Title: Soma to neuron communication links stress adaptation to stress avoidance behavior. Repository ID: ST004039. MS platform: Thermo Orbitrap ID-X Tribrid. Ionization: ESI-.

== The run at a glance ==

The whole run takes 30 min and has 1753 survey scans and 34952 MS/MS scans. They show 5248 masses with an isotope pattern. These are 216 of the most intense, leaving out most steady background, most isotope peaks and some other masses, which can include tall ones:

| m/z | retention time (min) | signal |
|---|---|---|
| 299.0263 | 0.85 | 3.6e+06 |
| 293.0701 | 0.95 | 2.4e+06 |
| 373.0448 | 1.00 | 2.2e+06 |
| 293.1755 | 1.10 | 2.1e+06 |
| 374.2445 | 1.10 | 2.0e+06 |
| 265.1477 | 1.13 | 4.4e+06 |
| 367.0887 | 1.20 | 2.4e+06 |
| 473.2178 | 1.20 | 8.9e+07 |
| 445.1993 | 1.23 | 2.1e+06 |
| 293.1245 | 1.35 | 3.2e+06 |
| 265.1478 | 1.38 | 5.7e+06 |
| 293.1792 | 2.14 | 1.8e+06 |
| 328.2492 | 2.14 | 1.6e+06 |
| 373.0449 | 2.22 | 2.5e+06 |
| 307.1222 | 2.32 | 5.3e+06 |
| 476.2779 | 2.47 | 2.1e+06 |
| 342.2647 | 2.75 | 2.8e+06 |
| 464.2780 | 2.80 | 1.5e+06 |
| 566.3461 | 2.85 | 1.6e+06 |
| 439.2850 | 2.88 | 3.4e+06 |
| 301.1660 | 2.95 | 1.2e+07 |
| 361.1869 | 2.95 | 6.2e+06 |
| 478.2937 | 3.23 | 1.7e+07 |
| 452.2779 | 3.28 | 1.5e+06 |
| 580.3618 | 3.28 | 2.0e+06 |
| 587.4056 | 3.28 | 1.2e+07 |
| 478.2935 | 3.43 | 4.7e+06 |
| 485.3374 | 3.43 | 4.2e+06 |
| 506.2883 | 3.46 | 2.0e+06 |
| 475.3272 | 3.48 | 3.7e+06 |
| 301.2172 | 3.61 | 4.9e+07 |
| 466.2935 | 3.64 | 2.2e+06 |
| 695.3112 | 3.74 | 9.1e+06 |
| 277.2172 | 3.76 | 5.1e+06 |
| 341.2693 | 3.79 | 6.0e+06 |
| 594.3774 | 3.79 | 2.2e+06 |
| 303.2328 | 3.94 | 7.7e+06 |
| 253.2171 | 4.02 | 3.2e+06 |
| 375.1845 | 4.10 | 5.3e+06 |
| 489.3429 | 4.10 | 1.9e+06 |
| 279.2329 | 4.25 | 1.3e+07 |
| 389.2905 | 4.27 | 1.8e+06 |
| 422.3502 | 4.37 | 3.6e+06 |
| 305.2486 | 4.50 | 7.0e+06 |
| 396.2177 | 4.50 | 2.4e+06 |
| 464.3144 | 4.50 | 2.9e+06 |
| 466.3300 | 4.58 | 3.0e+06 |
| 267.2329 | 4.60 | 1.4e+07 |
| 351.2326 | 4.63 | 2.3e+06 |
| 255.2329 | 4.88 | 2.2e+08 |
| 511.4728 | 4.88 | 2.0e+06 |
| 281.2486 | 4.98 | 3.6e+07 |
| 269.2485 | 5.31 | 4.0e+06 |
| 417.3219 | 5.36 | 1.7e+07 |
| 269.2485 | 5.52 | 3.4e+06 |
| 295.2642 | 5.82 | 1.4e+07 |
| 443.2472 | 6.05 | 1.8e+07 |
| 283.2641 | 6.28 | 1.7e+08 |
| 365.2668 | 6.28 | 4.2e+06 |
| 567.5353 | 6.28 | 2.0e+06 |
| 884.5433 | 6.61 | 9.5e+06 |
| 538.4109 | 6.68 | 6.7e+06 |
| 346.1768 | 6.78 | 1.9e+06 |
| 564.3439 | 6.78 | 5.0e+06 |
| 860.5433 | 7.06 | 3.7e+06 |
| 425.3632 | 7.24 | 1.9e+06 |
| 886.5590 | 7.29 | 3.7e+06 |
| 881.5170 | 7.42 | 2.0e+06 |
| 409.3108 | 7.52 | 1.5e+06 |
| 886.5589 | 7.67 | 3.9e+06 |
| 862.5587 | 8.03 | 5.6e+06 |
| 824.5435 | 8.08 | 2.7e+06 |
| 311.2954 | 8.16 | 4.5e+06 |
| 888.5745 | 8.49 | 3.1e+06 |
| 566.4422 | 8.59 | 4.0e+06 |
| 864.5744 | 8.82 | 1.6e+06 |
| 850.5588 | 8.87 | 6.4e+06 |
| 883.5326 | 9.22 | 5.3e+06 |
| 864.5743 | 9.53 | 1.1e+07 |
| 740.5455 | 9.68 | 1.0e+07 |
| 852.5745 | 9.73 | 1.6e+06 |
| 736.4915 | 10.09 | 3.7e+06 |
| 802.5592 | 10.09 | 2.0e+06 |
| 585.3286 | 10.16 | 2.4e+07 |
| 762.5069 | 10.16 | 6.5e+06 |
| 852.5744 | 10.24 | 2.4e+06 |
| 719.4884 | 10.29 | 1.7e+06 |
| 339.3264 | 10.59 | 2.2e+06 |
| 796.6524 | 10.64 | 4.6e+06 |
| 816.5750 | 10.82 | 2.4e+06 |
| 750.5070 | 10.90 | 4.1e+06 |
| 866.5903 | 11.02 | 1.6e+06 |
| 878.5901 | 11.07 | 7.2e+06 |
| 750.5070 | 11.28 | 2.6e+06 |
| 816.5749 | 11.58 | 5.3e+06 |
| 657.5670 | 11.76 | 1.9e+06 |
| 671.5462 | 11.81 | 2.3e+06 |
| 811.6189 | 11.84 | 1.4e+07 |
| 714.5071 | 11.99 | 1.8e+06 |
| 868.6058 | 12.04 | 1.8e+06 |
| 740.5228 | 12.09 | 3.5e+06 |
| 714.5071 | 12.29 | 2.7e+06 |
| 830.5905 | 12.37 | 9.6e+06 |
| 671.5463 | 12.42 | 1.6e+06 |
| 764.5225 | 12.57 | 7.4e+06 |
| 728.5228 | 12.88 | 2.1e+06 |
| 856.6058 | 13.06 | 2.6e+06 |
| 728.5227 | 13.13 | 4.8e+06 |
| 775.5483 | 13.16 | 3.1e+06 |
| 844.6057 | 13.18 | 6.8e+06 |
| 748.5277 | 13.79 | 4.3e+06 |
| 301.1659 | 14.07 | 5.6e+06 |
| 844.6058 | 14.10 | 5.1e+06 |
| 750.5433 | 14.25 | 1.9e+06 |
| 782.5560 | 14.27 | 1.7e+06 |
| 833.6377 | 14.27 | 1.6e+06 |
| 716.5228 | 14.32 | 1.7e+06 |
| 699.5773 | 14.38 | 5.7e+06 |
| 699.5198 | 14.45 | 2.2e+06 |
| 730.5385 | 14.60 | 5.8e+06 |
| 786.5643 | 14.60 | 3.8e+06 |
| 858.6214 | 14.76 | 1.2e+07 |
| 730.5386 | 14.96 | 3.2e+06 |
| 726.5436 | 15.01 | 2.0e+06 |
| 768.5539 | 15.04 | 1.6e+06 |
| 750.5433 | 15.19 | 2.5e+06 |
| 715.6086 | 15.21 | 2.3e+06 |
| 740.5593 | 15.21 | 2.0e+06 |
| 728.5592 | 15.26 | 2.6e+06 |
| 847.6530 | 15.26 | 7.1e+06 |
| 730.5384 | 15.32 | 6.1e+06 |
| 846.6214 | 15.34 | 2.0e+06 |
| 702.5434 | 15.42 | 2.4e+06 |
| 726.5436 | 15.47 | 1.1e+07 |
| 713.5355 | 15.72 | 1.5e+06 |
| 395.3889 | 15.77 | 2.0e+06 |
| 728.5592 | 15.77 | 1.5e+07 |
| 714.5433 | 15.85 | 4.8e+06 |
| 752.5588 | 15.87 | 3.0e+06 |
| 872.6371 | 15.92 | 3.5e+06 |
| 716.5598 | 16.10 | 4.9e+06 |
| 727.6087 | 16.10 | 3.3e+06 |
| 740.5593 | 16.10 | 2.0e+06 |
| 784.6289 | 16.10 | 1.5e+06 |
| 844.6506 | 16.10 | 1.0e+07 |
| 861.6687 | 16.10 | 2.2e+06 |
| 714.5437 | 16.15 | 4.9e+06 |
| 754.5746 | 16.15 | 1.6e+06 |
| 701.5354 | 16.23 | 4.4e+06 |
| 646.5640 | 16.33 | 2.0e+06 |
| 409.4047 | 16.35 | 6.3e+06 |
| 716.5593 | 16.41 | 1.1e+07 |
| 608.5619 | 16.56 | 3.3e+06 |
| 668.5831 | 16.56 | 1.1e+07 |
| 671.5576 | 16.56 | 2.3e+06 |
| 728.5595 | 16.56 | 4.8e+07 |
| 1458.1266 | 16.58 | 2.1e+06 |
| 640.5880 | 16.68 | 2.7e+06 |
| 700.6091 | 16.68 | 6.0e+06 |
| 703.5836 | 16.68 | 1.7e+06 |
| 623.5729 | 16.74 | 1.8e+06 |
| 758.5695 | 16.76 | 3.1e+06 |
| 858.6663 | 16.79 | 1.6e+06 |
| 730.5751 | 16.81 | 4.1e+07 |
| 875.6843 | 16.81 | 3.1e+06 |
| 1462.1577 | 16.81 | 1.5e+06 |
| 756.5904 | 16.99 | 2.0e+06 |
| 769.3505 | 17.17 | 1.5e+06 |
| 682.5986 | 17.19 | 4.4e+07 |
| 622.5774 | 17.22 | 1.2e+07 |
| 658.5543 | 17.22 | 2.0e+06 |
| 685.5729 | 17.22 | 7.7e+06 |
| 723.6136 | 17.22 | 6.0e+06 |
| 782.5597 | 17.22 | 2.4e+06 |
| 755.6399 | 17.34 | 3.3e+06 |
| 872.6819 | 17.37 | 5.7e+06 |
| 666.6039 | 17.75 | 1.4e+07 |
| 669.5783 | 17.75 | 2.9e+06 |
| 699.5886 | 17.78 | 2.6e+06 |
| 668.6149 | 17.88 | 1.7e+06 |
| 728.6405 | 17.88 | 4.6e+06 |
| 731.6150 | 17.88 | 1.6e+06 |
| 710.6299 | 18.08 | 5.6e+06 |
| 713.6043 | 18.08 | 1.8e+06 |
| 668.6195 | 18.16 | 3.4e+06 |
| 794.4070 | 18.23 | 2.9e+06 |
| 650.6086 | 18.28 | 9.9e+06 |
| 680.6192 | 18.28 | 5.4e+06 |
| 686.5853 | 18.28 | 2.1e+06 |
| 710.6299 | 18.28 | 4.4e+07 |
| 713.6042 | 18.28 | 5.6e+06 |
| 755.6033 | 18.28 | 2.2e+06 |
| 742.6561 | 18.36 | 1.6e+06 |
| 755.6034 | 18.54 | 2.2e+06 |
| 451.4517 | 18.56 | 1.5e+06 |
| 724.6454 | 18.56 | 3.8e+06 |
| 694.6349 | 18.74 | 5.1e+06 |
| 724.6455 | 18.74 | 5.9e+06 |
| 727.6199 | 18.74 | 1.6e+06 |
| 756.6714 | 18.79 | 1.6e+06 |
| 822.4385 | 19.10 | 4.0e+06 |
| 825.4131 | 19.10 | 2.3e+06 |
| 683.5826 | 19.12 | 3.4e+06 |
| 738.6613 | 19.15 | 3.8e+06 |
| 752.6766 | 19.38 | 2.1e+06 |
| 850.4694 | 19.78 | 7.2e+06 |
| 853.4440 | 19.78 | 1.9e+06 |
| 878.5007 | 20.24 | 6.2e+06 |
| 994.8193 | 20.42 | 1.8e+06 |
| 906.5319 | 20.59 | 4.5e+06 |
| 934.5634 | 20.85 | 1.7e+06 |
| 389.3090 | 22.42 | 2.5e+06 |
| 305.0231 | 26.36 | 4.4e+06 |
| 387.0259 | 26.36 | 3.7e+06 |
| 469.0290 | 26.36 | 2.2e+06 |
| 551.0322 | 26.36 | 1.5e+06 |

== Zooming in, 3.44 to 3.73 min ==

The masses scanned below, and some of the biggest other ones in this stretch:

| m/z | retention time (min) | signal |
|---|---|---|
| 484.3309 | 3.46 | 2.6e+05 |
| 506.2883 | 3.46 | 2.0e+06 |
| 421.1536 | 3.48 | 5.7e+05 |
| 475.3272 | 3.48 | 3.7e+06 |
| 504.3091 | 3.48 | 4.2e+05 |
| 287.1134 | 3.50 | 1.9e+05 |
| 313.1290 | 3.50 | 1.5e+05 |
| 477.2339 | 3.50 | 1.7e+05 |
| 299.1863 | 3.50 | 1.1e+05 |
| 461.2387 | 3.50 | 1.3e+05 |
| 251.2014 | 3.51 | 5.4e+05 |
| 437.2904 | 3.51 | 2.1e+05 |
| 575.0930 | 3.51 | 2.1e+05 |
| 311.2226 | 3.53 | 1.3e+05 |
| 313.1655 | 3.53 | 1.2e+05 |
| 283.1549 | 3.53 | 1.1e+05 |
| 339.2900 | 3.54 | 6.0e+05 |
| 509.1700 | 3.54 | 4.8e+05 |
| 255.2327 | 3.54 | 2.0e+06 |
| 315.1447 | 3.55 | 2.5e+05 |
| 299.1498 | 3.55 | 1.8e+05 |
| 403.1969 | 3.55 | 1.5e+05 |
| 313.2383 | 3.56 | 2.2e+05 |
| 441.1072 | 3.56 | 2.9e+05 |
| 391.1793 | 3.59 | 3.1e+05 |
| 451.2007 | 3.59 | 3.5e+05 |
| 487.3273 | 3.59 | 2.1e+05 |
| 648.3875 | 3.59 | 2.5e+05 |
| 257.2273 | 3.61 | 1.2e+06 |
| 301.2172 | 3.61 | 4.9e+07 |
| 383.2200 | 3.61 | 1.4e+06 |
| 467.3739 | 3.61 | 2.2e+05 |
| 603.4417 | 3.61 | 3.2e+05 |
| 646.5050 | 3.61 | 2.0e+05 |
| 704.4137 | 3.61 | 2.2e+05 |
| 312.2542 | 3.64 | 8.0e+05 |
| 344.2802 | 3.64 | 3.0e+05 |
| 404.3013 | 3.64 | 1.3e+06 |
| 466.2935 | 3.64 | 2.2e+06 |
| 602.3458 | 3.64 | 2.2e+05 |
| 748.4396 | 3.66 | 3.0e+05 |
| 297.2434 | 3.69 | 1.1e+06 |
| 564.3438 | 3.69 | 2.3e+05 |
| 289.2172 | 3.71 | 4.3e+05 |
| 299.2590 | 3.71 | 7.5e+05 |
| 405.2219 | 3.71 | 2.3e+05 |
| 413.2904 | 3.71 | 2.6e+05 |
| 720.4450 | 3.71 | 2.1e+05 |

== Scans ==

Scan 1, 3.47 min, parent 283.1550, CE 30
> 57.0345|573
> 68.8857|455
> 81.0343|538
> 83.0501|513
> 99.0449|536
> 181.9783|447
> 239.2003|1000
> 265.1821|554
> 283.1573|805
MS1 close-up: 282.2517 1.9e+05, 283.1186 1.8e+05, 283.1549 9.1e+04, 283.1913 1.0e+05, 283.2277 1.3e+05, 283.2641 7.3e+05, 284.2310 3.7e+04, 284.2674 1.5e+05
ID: The ion is C15H23O5-. The spectrum may be mixed.

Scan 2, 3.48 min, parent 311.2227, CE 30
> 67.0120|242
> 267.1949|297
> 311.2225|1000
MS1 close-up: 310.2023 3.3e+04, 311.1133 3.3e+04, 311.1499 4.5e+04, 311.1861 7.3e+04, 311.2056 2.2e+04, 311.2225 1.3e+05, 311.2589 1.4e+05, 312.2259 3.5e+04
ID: The ion is C18H31O4-. A better scan would help confirm this. The spectrum may be mixed.

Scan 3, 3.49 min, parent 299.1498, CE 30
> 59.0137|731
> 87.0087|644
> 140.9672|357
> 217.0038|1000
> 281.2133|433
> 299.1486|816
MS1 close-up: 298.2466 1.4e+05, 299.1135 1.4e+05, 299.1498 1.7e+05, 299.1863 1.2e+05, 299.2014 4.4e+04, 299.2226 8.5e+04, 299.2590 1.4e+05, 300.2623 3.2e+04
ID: The ion is C15H23O6-. Another ion of the same compound would help confirm this. The spectrum may be mixed.

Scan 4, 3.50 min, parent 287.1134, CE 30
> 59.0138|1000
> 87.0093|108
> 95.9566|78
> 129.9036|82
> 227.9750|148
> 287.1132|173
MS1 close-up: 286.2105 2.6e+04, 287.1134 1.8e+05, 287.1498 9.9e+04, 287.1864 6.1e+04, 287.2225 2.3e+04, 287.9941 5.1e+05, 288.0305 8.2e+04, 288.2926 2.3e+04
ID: Best ion formula, uncertain: C13H19O7-. Confidence 0.56. The spectrum may be mixed.
Peaks:
59.0138 C2H3O2-
87.0093 C3H3O3-
287.1132 C13H19O7- precursor

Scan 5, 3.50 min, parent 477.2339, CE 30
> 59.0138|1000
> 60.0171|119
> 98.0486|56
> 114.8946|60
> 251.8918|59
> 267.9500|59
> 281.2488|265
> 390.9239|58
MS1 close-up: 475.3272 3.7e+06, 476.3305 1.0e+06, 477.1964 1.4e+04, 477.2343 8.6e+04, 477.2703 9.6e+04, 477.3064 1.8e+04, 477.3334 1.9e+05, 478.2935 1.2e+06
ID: The ion is C22H37O11-. A better scan would help confirm this. Confidence 0.94. The spectrum may be mixed.
Peaks:
59.0138 C2H3O2-
281.2488 C18H33O2- loss of C4H4O9

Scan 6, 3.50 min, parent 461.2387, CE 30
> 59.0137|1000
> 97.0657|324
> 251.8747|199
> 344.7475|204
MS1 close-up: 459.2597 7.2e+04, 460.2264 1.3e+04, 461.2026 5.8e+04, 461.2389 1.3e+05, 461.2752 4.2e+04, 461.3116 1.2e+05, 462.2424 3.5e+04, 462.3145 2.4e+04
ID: Best ion formula, uncertain: C22H37O10-. Confidence 0.89. The spectrum may be mixed.
Peaks:
59.0137 C2H3O2-
97.0657 C6H9O-

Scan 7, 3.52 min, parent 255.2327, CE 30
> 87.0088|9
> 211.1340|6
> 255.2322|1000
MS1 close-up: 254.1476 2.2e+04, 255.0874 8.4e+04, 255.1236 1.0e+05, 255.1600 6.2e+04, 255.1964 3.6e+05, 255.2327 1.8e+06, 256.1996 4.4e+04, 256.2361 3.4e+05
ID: Best ion formula, uncertain: C16H31O2-. A better scan would help confirm this.

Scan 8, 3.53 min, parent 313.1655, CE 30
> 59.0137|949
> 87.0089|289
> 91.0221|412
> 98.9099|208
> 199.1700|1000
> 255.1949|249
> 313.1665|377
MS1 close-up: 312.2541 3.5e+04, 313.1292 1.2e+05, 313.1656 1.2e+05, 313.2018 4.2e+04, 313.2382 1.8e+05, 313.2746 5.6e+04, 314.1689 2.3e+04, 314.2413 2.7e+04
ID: Best ion formula, uncertain: C16H25O6-. A better scan would help confirm this. Confidence 0.90. The spectrum may be mixed.
Peaks:
59.0137 C2H3O2-
87.0089 C3H3O3-
199.1700 C12H23O2- loss of C4H2O4
313.1665 C16H25O6- precursor

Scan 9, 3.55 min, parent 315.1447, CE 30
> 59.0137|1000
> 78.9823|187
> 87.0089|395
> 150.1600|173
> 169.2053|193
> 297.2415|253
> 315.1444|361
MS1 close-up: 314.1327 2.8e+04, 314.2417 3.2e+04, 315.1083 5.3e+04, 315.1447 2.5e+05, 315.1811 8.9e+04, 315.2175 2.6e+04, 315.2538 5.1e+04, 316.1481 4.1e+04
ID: The ion is C15H23O7-. A better scan would help confirm this. Confidence 0.93.
Peaks:
59.0137 C2H3O2-
87.0089 C3H3O3-
315.1444 C15H23O7- precursor

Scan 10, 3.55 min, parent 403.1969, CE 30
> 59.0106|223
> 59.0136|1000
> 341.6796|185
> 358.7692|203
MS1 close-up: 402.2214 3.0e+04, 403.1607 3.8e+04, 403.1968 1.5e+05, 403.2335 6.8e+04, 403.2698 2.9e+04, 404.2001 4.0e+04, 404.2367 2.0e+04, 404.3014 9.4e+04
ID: The ion is C19H31O9-. A better scan would help confirm this. Confidence 0.95. The spectrum may be mixed.
Peaks:
59.0136 C2H3O2-

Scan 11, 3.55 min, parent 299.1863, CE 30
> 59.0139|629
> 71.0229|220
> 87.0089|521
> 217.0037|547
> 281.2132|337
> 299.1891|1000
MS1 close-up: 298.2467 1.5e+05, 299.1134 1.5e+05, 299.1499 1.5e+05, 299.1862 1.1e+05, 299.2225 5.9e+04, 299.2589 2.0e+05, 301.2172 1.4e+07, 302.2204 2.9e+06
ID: Best ion formula, uncertain: C16H27O5-. A better scan would help confirm this. Confidence 0.87. The spectrum may be mixed.
Peaks:
59.0139 C2H3O2-
87.0089 C3H3O3-
299.1891 C16H27O5- precursor

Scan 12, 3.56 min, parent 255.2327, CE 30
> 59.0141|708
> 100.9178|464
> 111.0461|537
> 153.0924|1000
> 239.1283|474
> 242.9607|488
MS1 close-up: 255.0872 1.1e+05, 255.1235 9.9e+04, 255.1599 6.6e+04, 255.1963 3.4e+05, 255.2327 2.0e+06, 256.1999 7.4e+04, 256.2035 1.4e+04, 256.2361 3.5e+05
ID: Best ion formula, uncertain: C16H31O2-. May be an in-source fragment. Some main peaks are unassigned, so the spectrum may be mixed.

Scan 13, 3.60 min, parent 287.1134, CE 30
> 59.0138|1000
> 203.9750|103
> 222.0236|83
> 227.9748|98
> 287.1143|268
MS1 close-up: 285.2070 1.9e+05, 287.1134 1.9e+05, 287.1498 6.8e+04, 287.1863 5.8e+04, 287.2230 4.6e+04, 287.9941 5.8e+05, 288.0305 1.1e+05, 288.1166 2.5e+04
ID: Best ion formula, uncertain: C13H19O7-. Confidence 0.56.
Peaks:
59.0138 C2H3O2-
287.1143 C13H19O7- precursor

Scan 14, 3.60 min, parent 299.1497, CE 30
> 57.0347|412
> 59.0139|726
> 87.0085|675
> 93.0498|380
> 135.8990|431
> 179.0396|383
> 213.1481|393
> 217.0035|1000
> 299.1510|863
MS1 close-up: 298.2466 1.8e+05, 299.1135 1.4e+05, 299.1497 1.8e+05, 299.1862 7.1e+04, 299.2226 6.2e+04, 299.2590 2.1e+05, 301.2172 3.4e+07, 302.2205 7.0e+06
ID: The ion is C15H23O6-. Another ion of the same compound would help confirm this. The spectrum may be mixed.

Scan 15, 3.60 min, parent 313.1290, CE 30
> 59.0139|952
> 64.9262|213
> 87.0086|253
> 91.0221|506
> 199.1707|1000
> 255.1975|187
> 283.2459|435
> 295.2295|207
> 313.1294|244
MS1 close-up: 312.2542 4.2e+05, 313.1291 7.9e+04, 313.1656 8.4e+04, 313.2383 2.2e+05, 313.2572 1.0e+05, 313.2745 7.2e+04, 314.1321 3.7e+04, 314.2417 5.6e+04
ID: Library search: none. No formula scored well. The spectrum may be mixed.

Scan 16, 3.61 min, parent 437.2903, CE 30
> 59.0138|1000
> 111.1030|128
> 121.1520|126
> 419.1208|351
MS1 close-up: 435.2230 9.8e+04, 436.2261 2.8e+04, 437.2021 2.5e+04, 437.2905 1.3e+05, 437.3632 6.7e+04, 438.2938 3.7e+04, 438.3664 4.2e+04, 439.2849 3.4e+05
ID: Best ion formula, uncertain: C25H41O6-. Confidence 0.84.
Peaks:
59.0138 C2H3O2-

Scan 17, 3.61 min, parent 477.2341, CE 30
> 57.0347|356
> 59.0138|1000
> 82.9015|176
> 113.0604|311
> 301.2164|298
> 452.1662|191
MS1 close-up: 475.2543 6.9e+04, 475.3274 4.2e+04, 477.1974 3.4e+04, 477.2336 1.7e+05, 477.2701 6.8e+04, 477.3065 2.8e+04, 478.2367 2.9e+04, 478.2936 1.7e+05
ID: The ion is C22H37O11-. A better scan would help confirm this. Confidence 0.94.
Peaks:
57.0347 C3H5O-
59.0138 C2H3O2-
113.0604 C6H9O2-
301.2164 C20H29O2-

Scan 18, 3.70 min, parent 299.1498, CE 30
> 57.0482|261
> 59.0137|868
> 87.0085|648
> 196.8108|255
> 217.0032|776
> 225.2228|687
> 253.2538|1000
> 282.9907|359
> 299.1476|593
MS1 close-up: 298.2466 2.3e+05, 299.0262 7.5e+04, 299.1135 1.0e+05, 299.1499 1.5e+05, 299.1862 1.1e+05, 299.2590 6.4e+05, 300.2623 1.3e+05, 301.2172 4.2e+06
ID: The ion is C15H23O6-. Another ion of the same compound would help confirm this. The spectrum may be mixed.

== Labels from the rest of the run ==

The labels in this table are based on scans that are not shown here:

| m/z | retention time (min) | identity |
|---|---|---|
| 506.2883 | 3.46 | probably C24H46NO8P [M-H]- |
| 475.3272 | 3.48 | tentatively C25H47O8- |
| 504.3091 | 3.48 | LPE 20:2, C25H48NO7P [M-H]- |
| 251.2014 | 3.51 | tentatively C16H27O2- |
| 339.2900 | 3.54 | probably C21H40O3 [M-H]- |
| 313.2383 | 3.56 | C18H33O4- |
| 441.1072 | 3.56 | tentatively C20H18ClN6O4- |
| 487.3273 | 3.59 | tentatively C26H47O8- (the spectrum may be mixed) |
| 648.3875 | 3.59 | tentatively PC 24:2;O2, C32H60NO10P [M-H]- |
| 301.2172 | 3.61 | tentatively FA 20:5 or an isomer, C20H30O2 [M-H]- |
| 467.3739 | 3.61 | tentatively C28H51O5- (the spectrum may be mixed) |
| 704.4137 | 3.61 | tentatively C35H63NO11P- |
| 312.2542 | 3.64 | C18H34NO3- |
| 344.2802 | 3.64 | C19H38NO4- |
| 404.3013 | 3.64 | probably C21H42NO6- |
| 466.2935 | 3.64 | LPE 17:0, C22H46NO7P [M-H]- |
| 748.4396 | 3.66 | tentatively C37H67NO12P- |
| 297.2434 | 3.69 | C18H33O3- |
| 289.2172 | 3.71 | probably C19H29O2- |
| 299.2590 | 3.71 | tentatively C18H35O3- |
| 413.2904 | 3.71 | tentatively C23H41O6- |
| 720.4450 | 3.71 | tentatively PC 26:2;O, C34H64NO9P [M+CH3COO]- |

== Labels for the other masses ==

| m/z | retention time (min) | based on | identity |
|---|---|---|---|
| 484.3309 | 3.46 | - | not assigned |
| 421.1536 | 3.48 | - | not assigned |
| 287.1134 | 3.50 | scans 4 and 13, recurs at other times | tentatively C13H19O7- (the spectrum may be mixed) (perhaps background, or a peak's tail) |
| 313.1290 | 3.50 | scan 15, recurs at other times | not assigned (perhaps background, or a peak's tail) |
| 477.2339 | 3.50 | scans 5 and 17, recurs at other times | probably C22H37O11- (the spectrum may be mixed) (perhaps background, or a peak's tail) |
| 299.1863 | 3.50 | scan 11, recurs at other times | tentatively C16H27O5- (the spectrum may be mixed) (perhaps background, or a peak's tail) |
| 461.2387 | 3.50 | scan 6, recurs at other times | tentatively C22H37O10- (the spectrum may be mixed) (perhaps background, or a peak's tail) |
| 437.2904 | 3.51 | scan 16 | tentatively C25H41O6- |
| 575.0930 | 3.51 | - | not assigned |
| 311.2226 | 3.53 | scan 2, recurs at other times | probably C18H31O4- (the spectrum may be mixed) (perhaps background, or a peak's tail) |
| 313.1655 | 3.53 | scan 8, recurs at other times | tentatively C16H25O6- (the spectrum may be mixed) (perhaps background, or a peak's tail) |
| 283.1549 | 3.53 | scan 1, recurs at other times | probably C15H23O5- (the spectrum may be mixed) (perhaps background, or a peak's tail) |
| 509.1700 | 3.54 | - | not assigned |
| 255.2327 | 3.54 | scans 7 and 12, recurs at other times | tentatively C16H31O2- (perhaps background, or a peak's tail) |
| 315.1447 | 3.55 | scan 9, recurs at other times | probably C15H23O7- (perhaps background, or a peak's tail) |
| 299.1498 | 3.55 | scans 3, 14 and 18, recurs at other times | probably C15H23O6- (the spectrum may be mixed) (perhaps background, or a peak's tail) |
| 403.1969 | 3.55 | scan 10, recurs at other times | probably C19H31O9- (the spectrum may be mixed) (perhaps background, or a peak's tail) |
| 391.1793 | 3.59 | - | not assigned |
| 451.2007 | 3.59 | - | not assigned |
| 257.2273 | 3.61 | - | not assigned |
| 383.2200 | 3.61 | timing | probably [M-H+CH3COONa]- of the molecule that gives 301.2172 (tentatively FA 20:5 or an isomer) |
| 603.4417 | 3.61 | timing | probably [2M-H]- of the molecule that gives 301.2172 (tentatively FA 20:5 or an isomer) |
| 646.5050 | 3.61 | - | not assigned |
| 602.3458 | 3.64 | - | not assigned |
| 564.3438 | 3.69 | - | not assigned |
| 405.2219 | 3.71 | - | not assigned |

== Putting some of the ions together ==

- At 3.61 min, 3 masses probably come from one molecule, tentatively FA 20:5 or an isomer (C20H30O2): 301.2172 [M-H]-, 383.2200 [M-H+CH3COONa]- and 603.4417 [2M-H]-.